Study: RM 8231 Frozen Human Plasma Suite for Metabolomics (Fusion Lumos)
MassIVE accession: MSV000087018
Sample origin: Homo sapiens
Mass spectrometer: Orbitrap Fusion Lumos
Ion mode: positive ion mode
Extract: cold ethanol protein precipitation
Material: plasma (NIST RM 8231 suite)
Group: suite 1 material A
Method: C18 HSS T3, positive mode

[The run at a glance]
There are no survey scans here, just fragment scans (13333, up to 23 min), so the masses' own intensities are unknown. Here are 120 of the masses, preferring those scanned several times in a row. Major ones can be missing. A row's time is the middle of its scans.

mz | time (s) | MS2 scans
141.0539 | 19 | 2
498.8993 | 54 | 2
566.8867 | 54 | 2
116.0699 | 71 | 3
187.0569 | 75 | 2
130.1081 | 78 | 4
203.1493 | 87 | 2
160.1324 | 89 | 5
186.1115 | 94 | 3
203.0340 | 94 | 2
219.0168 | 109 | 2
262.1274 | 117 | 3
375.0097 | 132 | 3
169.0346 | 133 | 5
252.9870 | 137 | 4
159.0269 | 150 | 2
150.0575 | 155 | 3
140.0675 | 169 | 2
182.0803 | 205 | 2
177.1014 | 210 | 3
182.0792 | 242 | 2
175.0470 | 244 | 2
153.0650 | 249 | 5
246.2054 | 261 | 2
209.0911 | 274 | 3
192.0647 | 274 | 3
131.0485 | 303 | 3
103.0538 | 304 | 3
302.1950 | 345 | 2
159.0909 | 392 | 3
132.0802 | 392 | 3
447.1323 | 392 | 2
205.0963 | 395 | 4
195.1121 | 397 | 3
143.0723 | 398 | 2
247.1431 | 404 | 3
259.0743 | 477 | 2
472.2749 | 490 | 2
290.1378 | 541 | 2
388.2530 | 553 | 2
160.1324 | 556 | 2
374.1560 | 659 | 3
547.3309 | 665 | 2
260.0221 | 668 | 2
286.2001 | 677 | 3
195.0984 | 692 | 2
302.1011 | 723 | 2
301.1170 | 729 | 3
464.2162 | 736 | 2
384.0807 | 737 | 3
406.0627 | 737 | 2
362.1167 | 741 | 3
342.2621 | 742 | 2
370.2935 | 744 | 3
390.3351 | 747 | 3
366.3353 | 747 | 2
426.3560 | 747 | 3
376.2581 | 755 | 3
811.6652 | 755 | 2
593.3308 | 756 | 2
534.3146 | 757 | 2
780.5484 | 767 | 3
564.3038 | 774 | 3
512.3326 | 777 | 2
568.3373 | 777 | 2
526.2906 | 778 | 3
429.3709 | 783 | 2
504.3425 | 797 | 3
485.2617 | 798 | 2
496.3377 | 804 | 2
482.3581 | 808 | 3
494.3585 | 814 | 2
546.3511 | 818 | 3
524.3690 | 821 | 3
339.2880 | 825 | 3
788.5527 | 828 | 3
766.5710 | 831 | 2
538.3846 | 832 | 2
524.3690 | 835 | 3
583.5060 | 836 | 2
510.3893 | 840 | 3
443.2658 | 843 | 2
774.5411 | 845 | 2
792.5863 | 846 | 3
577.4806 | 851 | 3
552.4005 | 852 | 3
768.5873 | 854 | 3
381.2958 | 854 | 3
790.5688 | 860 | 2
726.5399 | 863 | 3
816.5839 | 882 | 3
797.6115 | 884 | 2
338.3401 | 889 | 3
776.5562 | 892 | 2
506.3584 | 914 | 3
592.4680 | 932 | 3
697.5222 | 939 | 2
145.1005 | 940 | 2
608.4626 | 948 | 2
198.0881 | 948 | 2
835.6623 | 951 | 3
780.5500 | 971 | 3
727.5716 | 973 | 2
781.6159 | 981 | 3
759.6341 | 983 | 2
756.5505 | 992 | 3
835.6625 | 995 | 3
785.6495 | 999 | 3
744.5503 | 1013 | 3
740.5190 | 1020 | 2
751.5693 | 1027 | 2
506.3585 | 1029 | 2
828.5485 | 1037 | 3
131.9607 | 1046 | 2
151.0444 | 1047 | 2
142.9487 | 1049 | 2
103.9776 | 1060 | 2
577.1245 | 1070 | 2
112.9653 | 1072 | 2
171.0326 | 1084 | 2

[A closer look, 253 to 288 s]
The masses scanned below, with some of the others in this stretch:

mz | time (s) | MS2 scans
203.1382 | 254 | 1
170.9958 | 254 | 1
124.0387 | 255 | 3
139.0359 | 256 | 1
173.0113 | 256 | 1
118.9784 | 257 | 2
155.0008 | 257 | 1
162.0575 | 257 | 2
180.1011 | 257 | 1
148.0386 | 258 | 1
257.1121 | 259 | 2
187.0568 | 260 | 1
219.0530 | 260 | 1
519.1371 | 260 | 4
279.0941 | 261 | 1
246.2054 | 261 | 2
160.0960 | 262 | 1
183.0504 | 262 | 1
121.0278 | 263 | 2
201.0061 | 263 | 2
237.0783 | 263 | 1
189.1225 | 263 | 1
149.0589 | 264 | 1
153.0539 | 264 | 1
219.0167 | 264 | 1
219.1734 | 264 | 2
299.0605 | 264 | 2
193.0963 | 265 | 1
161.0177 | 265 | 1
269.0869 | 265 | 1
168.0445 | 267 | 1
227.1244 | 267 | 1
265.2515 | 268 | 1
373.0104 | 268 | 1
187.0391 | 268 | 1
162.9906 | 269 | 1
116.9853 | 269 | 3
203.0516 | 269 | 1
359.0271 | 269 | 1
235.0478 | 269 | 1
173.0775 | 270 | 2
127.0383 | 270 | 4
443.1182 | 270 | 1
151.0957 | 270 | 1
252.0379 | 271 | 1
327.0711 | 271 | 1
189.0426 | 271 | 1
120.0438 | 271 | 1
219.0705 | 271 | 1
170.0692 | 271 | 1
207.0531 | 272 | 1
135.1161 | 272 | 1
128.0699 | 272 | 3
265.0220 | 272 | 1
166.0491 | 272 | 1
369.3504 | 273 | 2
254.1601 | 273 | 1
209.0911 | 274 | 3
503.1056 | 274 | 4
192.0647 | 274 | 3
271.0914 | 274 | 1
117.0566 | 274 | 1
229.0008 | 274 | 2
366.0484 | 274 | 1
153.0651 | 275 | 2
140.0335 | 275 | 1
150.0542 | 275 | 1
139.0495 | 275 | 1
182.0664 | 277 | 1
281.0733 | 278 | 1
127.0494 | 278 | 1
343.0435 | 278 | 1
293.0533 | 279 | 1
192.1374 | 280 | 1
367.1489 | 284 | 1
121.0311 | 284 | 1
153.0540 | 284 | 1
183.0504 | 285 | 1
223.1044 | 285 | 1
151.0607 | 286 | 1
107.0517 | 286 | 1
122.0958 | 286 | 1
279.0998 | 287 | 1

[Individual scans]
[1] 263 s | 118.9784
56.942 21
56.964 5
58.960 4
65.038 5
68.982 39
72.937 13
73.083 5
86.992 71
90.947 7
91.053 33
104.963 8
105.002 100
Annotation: Likely iron adduct ion: FeC2H7O2+. A better scan would help confirm this. Estimated probability 0.95.

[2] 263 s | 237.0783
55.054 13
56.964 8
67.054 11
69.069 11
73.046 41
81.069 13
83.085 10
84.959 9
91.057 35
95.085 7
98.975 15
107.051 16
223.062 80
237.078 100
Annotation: Reads as siloxane background ion. Estimated probability 0.95.

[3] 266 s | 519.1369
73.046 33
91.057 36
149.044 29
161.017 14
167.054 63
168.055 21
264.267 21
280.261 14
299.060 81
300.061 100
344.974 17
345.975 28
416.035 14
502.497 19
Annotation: Unknown.

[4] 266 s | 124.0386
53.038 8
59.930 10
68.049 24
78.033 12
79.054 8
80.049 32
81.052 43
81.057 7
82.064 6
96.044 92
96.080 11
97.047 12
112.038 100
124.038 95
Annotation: Likely formula C6H5NO2 ([M+H]+, ion C6H6NO2+). Estimated probability 0.81.
Peaks: m/z 124.038 precursor; m/z 96.044 C5H6NO+ (loss of CO); m/z 80.049 C5H6N+ (loss of CO2); m/z 78.033 C5H4N+ (loss of CH2O2); m/z 68.049 C4H6N+ (loss of C2O2); m/z 53.038 C4H5+ (loss of C2HNO2)

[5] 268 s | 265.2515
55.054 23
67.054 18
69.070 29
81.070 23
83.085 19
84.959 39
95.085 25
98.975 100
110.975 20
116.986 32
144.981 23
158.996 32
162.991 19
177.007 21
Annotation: Ion formula C18H33O+; adduct and structure open. Some main peaks are unassigned, so the spectrum may be mixed.

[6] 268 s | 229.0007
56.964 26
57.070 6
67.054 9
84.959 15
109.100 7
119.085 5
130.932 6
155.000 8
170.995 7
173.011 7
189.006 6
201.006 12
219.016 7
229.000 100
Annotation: Precursor loses CO to 201.006, C2H2O3 to 155.000.

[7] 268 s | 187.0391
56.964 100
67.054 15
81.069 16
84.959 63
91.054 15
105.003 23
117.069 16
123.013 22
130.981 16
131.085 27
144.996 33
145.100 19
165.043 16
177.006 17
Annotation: Unknown.

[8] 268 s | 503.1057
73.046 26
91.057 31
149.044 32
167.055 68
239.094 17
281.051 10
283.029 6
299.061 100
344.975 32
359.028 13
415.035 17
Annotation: Reads as siloxane background ion. Estimated probability 0.95.

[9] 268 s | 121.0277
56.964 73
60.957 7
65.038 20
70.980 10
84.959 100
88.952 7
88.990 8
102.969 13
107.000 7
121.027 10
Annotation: Ion formula probably C7H5O2+. May be an in-source fragment. Some main peaks are unassigned, so the spectrum may be mixed.

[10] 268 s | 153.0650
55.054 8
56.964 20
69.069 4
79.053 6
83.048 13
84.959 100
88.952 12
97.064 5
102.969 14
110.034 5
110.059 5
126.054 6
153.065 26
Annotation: Ion formula probably C7H9N2O2+. The call may need more than this one scan. Some main peaks are unassigned, so the spectrum may be mixed.

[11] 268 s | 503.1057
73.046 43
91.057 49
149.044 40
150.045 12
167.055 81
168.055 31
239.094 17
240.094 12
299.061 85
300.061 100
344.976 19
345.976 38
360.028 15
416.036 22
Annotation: Reads as siloxane background ion. Estimated probability 0.95.

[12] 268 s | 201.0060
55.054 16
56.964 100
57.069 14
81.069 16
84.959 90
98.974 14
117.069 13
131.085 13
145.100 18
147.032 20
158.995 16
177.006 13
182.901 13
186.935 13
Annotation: Likely calcium adduct ion: CaC6H9O5+. Estimated probability 0.59.

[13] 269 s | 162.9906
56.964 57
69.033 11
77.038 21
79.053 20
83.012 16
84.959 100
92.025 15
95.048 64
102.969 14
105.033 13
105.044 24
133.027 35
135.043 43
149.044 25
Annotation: Likely calcium adduct ion: CaC3H7O5+. Estimated probability 0.51.

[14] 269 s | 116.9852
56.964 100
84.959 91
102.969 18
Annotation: Reads as inorganic or metal-containing ion. Estimated probability 0.80.

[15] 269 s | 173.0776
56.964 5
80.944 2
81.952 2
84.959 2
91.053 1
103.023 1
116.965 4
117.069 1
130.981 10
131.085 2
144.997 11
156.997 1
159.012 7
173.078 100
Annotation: Ion formula probably C6H14NaO4+. This ion alone may not settle the call.

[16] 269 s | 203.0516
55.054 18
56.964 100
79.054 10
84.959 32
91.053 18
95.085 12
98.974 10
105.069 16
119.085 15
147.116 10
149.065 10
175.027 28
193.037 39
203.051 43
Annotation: Ion formula probably C6H12NaO6+. The call may need more than this one scan. Some main peaks are unassigned, so the spectrum may be mixed.

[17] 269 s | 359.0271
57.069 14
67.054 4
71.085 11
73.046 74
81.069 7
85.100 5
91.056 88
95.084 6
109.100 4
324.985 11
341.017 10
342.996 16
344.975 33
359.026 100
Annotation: By mass alone: 95.084 C7H11+, 85.100 C6H13+, 81.069 C6H9+, 71.085 C5H11+, 57.069 C4H9+.

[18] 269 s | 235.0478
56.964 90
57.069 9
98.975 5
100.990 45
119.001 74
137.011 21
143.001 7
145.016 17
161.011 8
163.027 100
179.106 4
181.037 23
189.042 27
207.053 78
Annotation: Likely calcium adduct ion: CaC7H15O6+. Estimated probability 0.70.

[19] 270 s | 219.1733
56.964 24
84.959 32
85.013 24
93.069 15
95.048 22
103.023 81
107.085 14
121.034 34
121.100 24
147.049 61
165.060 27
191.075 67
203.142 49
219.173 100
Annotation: Ion formula probably C15H23O+. Some main peaks are unassigned, so the spectrum may be mixed.

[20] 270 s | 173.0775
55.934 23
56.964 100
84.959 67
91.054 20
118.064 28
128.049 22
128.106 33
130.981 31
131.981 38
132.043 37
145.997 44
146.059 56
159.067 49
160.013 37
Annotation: Ion formula probably C6H14NaO4+. This ion alone may not settle the call. Some main peaks are unassigned, so the spectrum may be mixed.

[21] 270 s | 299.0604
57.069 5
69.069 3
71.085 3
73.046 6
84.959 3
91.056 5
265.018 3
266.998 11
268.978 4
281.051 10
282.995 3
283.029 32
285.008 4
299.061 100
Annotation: By mass alone: 71.085 C5H11+, 69.069 C5H9+, 57.069 C4H9+.

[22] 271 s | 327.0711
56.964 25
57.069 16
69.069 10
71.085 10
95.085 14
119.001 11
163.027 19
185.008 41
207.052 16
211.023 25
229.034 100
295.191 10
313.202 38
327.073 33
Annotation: By mass alone: 95.085 C7H11+, 71.085 C5H11+, 69.069 C5H9+, 57.069 C4H9+.

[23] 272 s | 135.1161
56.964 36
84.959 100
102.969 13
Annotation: Ion formula probably C10H15+. This ion alone may not settle the call. Some main peaks are unassigned, so the spectrum may be mixed.

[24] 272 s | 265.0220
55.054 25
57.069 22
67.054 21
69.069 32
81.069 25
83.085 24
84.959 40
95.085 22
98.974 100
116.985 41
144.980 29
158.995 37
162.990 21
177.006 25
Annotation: Precursor loses C6H12O6 to 84.959. By mass alone: 57.069 C4H9+, 55.054 C4H7+.

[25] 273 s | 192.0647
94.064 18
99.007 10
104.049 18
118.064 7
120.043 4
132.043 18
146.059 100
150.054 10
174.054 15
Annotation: Likely formula C10H9NO3 ([M+H]+, ion C10H10NO3+). Estimated probability 0.87.
Peaks: m/z 174.054 C10H8NO2+ (loss of H2O); m/z 150.054 C8H8NO2+ (loss of C2H2O); m/z 146.059 C9H8NO+ (loss of CH2O2); m/z 132.043 C8H6NO+ (loss of C2H4O2); m/z 120.043 C7H6NO+ (loss of C3H4O2); m/z 118.064 C8H8N+ (loss of C2H2O3); m/z 104.049 C7H6N+ (loss of C3H4O3); m/z 99.007 C4H3O3+ (loss of C6H7N); m/z 94.064 C6H8N+ (loss of C4H2O3)

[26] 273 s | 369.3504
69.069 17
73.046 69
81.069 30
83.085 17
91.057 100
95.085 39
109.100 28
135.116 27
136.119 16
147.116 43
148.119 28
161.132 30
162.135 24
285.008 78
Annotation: Ion formula C27H45+; adduct and structure open. A better scan would help confirm this. Some main peaks are unassigned, so the spectrum may be mixed.

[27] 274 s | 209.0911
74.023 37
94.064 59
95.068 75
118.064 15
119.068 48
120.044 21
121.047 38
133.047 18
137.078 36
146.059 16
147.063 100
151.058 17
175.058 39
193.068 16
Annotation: Ion formula C10H13N2O3+; adduct and structure open. Some main peaks are unassigned, so the spectrum may be mixed.

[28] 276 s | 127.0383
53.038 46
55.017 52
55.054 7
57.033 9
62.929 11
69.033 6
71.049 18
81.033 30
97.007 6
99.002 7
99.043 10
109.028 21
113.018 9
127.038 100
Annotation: Ion formula C6H7O3+; adduct and structure open. Estimated probability 0.99.
Peaks: m/z 127.038 precursor; m/z 109.028 C6H5O2+ (loss of H2O); m/z 99.043 C5H7O2+ (loss of CO); m/z 81.033 C5H5O+ (loss of CH2O2); m/z 71.049 C4H7O+ (loss of C2O2); m/z 69.033 C4H5O+ (loss of C2H2O2); m/z 57.033 C3H5O+ (loss of C3H2O2); m/z 55.054 C4H7+ (loss of C2O3); m/z 55.017 C3H3O+ (loss of C3H4O2); m/z 53.038 C4H5+ (loss of C2H2O3)

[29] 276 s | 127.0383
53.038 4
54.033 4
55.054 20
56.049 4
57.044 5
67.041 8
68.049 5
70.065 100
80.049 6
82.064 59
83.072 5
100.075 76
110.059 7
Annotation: By mass alone: 55.054 C4H7+.

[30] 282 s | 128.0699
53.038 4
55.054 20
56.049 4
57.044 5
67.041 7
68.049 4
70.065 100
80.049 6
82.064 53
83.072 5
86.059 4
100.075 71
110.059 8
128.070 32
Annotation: Ion formula C6H10NO2+; adduct and structure open. Estimated probability 0.99.
Peaks: m/z 128.070 precursor; m/z 110.059 C6H8NO+ (loss of H2O); m/z 100.075 C5H10NO+ (loss of CO); m/z 86.059 C4H8NO+ (loss of C2H2O); m/z 82.064 C5H8N+ (loss of CH2O2); m/z 80.049 C5H6N+ (loss of CH4O2); m/z 70.065 C4H8N+ (loss of C2H2O2); m/z 68.049 C4H6N+ (loss of C2H4O2); m/z 56.049 C3H6N+ (loss of C3H4O2); m/z 55.054 C4H7+ (loss of C2H3NO2); m/z 53.038 C4H5+ (loss of C2H5NO2)

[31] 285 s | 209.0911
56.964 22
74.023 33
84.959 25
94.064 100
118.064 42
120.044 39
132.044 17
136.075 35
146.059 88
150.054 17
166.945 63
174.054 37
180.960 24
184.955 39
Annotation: Tentatively Kynurenine, Nc1ccccc1C(=O)CC(N)C(=O)O (C10H12N2O3, [M+H]+). Estimated probability 0.56.
Ranked candidates for C10H12N2O3 [M+H]+: Kynurenine, Nc1ccccc1C(=O)CC(N)C(=O)O (0.56); not listed (0.44)
Peaks: m/z 174.054 C10H8NO2+ (loss of H2O + NH3); m/z 150.054 C8H8NO2+ (loss of C2H5NO); m/z 146.059 C9H8NO+ (loss of CH5NO2); m/z 136.075 C8H10NO+ (loss of C2H3NO2); m/z 132.044 C8H6NO+ (loss of C2H7NO2); m/z 120.044 C7H6NO+ (loss of C3H7NO2); m/z 118.064 C8H8N+ (loss of C2H5NO3); m/z 94.064 C6H8N+; m/z 74.023 C2H4NO2+

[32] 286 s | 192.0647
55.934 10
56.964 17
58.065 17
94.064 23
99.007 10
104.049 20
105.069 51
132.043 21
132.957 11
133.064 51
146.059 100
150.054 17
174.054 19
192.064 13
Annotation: Comes out with scan 31, and the two masses fit one molecule, C10H12N2O3, as [M+H]+ there and [M+H-NH3]+ here. That would make the ion C10H10NO3+.
Peaks: m/z 192.064 precursor; m/z 174.054 C10H8NO2+ (loss of H2O); m/z 150.054 C8H8NO2+ (loss of C2H2O); m/z 146.059 C9H8NO+ (loss of CH2O2); m/z 133.064 C9H9O+ (loss of CHNO2); m/z 132.043 C8H6NO+ (loss of C2H4O2); m/z 105.069 C8H9+ (loss of C2HNO3); m/z 104.049 C7H6N+ (loss of C3H4O3); m/z 99.007 C4H3O3+ (loss of C6H7N); m/z 94.064 C6H8N+ (loss of C4H2O3)

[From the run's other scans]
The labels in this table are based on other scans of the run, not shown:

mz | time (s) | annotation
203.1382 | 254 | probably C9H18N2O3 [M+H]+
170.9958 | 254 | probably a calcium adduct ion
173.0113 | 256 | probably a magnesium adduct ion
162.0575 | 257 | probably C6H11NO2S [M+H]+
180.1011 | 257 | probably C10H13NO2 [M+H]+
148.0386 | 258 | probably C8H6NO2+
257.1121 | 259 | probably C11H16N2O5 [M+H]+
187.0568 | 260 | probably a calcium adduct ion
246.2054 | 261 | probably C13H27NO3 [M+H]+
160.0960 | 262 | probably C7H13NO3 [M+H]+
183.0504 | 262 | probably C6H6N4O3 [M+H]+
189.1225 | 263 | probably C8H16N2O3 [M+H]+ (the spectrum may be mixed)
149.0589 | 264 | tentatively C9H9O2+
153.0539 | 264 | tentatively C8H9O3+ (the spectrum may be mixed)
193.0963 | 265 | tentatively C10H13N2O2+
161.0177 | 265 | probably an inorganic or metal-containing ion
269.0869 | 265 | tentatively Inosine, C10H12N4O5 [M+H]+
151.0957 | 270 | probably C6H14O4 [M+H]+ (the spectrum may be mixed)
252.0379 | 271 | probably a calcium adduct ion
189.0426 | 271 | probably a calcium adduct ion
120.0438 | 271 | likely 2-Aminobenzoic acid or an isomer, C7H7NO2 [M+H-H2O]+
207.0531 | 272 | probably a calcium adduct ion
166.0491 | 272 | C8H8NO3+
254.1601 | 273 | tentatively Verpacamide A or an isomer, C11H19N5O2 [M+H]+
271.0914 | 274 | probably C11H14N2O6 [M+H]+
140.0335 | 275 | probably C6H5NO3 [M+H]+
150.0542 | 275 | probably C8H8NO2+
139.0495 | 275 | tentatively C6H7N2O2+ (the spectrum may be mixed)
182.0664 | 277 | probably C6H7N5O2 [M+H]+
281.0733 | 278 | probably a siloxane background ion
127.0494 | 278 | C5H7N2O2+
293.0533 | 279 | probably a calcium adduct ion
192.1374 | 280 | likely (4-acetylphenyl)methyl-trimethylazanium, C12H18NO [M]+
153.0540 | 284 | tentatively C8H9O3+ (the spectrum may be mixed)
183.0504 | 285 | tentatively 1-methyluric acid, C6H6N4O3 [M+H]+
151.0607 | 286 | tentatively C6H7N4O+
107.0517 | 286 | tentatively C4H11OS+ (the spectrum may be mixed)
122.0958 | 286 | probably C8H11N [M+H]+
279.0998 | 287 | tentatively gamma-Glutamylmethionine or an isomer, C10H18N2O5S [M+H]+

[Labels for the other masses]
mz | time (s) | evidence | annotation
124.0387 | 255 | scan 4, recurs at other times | probably C6H5NO2 [M+H]+ (perhaps background, or a peak's tail)
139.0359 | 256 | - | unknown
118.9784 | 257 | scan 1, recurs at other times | probably an iron adduct ion (perhaps background, or a peak's tail)
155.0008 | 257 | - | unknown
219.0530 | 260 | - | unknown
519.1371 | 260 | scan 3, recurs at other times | unknown (perhaps background, or a peak's tail)
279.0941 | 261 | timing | probably [M+Na]+ of the molecule that gives 257.1121 (C11H16N2O5)
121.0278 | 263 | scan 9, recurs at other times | tentatively C7H5O2+ (the spectrum may be mixed) (perhaps background, or a peak's tail)
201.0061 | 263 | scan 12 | probably a calcium adduct ion
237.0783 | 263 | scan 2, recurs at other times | probably a siloxane background ion (perhaps background, or a peak's tail)
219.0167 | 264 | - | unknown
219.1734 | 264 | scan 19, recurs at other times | tentatively C15H23O+ (the spectrum may be mixed) (perhaps background, or a peak's tail)
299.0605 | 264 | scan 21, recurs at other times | unknown (perhaps background, or a peak's tail)
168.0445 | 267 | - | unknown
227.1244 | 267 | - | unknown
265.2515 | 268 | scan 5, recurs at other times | probably C18H33O+ (the spectrum may be mixed) (perhaps background, or a peak's tail)
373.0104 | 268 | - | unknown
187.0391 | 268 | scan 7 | unknown
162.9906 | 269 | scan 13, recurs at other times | probably a calcium adduct ion (perhaps background, or a peak's tail)
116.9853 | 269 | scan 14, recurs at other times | probably an inorganic or metal-containing ion (perhaps background, or a peak's tail)
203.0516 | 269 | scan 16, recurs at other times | tentatively C6H12NaO6+ (the spectrum may be mixed) (perhaps background, or a peak's tail)
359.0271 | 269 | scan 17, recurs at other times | unknown (perhaps background, or a peak's tail)
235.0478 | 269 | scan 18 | probably a calcium adduct ion
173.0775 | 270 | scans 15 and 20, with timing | probably [M+Na]+ of the molecule that gives 151.0957 (C6H14O4)
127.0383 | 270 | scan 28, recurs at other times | C6H7O3+ (perhaps background, or a peak's tail)
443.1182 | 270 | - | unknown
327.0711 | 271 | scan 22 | unknown
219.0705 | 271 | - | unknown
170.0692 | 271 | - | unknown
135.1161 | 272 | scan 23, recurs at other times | tentatively C10H15+ (the spectrum may be mixed) (perhaps background, or a peak's tail)
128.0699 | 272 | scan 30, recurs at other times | C6H10NO2+ (perhaps background, or a peak's tail)
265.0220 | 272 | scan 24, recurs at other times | unknown (perhaps background, or a peak's tail)
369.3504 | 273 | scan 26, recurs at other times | probably C27H45+ (the spectrum may be mixed) (perhaps background, or a peak's tail)
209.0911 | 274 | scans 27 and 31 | tentatively Kynurenine, C10H12N2O3 [M+H]+
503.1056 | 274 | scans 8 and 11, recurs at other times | probably a siloxane background ion (perhaps background, or a peak's tail)
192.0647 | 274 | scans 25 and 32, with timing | probably [M+H-NH3]+ of the molecule that gives 209.0911 (tentatively Kynurenine)
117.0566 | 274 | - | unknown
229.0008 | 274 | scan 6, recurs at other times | unknown (perhaps background, or a peak's tail)
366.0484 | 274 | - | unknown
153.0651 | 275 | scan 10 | tentatively C7H9N2O2+ (the spectrum may be mixed)
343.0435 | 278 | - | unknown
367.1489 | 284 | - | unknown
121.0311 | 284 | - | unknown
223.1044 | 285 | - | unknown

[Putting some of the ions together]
- At 259 s, 2 masses probably come from one molecule, C11H16N2O5: 257.1121 [M+H]+ and 279.0941 [M+Na]+.
- At 270 s, 2 masses probably come from one molecule, C6H14O4: 151.0957 [M+H]+ and 173.0775 [M+Na]+.
- At 274 s, 2 masses probably come from one molecule, tentatively Kynurenine (C10H12N2O3): 209.0911 [M+H]+ and 192.0647 [M+H-NH3]+.